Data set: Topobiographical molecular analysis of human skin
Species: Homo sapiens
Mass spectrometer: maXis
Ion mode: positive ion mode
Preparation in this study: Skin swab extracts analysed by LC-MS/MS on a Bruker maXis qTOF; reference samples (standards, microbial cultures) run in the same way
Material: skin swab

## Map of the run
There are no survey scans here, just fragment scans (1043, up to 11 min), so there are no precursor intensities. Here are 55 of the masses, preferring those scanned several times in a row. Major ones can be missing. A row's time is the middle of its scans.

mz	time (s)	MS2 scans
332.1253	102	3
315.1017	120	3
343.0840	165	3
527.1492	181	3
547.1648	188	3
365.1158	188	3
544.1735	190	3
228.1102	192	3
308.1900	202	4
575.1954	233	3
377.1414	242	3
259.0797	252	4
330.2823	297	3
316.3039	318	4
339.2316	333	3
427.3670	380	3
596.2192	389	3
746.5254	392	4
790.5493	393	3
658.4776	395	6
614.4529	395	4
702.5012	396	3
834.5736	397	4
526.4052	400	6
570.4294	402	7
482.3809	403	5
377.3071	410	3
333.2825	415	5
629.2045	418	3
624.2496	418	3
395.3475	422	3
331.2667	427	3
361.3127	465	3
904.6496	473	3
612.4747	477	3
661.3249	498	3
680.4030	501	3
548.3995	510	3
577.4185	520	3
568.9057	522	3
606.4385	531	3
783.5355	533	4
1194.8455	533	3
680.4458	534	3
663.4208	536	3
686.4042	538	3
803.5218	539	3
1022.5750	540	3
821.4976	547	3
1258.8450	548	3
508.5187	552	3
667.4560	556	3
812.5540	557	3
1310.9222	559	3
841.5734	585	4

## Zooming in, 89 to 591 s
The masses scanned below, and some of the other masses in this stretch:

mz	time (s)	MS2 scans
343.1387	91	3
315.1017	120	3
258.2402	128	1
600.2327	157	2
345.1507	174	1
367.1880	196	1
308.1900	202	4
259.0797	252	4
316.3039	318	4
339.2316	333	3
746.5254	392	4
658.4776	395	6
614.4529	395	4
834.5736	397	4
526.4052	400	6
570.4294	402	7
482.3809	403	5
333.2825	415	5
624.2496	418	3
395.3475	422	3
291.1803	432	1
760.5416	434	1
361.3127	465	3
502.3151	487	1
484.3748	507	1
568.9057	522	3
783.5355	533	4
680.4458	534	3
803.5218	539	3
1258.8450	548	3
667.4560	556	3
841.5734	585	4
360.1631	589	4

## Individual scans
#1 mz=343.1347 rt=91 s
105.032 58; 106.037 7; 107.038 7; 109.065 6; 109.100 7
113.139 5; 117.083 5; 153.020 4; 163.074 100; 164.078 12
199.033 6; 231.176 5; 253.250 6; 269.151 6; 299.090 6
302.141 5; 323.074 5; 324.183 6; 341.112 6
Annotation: Ion formula probably C16H23O8+. Another ion of the same compound would help confirm this.
Peak formulas, by exact mass:
105.032 C7H5O+
109.065 C7H9O+
109.100 C8H13+
163.074 C10H11O2+ (C6H12O6 lost)

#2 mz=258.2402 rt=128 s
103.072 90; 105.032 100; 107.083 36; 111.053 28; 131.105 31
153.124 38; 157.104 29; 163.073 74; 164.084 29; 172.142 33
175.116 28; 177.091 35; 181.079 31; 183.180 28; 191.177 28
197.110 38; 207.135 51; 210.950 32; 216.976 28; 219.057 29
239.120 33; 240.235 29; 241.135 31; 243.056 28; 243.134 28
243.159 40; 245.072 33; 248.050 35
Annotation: Ion formula probably C15H32NO2+. This scan alone may not settle the call.

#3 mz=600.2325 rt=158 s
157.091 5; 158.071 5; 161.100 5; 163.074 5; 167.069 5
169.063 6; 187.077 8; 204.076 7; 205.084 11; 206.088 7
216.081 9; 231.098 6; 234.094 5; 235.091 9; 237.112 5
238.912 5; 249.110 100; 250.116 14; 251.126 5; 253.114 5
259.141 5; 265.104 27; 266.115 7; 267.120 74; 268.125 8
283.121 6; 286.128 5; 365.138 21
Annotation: Ion formula probably C27H38NO14+.
Peak formulas, by exact mass:
163.074 C10H11O2+
167.069 C9H11O3+
169.063 C12H9O+
205.084 C12H13O3+
216.081 C16H10N+
231.098 C14H15O3+
234.094 C9H16NO6+
237.112 C13H17O4+
249.110 C14H17O4+
251.126 C14H19O4+
265.104 C14H17O5+
266.115 C17H16NO2+
267.120 C14H19O5+
286.128 C13H20NO6+
365.138 C15H25O10+
Chance of each structure for C27H34O14 [M+NH4]+:
COc1cc(C2c3c(cc(OC)c(O)c3O)CC(CO)C2COC2OC(C(=O)O)C(O)C(O)C2O)cc(OC)c1O 10%
other 90%

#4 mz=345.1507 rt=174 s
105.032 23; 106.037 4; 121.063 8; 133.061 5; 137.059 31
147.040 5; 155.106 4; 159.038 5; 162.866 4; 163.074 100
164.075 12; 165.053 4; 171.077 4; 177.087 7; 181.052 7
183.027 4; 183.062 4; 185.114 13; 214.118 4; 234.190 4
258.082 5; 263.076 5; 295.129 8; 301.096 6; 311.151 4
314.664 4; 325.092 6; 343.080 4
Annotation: Ion formula probably C14H26NaO8+. This spectrum alone may not be enough to confirm it.
Peak formulas, by exact mass:
133.061 C7H10NaO+
137.059 C8H9O2+
155.106 C9H15O2+ (C5H11NaO6 lost)
163.074 C10H11O2+
165.053 C9H9O3+
177.087 C9H14NaO2+ (C5H12O6 lost)
185.114 C8H18NaO3+ (C6H8O5 lost)

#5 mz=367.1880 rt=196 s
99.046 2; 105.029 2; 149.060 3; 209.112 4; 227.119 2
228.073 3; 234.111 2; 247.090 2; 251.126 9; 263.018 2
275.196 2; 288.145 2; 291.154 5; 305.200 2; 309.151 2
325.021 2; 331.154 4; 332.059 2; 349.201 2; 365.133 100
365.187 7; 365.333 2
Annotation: Ion formula probably C21H28NaO4+. Another ion of the same compound would help confirm this. Much of the strong signal is not assigned to this ion.

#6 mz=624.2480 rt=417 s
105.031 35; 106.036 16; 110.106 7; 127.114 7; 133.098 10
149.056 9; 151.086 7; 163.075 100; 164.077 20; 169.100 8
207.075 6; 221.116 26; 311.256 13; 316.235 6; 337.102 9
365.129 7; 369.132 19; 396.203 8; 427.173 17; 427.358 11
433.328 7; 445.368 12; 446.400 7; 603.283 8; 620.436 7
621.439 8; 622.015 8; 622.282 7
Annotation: Ion formula probably C26H42NO16+. This scan alone may not settle the call.
Peak formulas, by exact mass:
105.031 C7H5O+
163.075 C10H11O2+
169.100 C13H13+
221.116 C13H17O3+
311.256 C19H35O3+
337.102 C20H17O5+
365.129 C11H25O13+
396.203 C20H30NO7+
427.173 C24H27O7+

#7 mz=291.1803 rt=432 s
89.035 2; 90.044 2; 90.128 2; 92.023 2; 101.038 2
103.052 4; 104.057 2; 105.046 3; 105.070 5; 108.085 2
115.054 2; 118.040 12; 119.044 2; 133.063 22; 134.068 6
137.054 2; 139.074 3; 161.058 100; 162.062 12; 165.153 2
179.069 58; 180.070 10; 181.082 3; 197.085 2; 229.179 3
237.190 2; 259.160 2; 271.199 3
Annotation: Ion formula probably C15H23N4O2+.
Peak formulas, by exact mass:
105.070 C8H9+ (C7H14N4O2 lost)
118.040 C6H4N3+ (C9H19NO2 lost)
133.063 C9H9O+ (C6H14N4O lost)
161.058 C10H9O2+ (C5H14N4 lost)
Chance of each structure for C15H22N4O2 [M+H]+:
COc1ccc(C=CC(=O)NCCCCNC(=N)N)cc1 (in silico) 16%
other 84%

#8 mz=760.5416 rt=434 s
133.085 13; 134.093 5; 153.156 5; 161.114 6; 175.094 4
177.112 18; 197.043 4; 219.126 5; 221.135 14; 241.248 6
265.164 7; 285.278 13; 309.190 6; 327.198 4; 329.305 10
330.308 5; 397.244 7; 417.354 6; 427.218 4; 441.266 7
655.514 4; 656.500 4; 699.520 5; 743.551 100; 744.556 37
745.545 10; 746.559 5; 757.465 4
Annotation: Ion formula probably C37H78NO14+.

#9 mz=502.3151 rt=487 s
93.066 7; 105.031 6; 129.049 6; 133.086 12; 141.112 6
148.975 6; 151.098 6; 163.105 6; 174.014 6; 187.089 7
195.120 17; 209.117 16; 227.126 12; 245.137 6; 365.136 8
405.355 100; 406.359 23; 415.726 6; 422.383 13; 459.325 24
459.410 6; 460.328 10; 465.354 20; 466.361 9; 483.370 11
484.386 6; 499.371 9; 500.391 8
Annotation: Ion formula probably C27H45NNaO6+. Another ion of the same compound would help confirm this. Much of the strong signal is not assigned to this ion.

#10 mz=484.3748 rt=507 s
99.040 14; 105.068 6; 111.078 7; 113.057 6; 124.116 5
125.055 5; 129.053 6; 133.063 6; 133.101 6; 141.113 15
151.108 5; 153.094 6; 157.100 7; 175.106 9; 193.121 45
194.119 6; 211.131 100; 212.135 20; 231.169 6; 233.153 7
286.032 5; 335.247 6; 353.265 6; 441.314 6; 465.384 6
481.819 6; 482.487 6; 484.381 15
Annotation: Ion formula probably C29H51NNaO3+. Another ion of the same compound would help confirm this.
Peak formulas, by exact mass:
99.040 C3H8NaO2+
111.078 C5H12NaO+
125.055 C5H10NaO2+
133.101 C10H13+
151.108 C8H16NaO+
231.169 C14H24NaO+
233.153 C15H21O2+

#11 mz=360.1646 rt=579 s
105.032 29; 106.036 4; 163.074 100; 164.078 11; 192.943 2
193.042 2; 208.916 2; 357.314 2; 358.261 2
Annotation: C16H26NO8+; most likely C16H22O8 as [M+NH4]+. No structure assigned. This scan alone may not settle the call.
Peak formulas, by exact mass:
105.032 C7H5O+
163.074 C10H11O2+ (C6H15NO6 lost)

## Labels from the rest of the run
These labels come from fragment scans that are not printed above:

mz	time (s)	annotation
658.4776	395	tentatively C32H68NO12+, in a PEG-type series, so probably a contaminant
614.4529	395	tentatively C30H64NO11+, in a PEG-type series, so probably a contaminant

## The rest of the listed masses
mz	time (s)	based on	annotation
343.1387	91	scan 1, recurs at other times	tentatively C16H23O8+ (perhaps background, or a peak's tail)
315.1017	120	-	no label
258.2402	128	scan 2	tentatively C15H32NO2+
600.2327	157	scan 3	tentatively C27H38NO14+
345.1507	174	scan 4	tentatively C14H26NaO8+
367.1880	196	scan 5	tentatively C21H28NaO4+ (the spectrum may be mixed)
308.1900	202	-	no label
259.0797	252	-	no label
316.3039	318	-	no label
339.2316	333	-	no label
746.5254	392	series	probably a PEG-type polymer or detergent, one of a series 44.026 Da apart in neutral mass
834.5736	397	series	probably a PEG-type polymer or detergent, one of a series 44.026 Da apart in neutral mass
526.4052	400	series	probably a PEG-type polymer or detergent, one of a series 44.026 Da apart in neutral mass
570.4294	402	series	probably a PEG-type polymer or detergent, one of a series 44.026 Da apart in neutral mass
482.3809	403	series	probably a PEG-type polymer or detergent, one of a series 44.026 Da apart in neutral mass
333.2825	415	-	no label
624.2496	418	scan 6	tentatively C26H42NO16+
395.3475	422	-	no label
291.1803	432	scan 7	tentatively C15H23N4O2+
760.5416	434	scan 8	tentatively C37H78NO14+
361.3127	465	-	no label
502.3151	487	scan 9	tentatively C27H45NNaO6+ (the spectrum may be mixed)
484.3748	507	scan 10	tentatively C29H51NNaO3+
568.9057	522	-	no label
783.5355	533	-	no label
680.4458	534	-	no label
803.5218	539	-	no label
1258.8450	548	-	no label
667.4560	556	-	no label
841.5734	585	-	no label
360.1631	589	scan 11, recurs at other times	probably C16H22O8 [M+NH4]+ (perhaps background, or a peak's tail)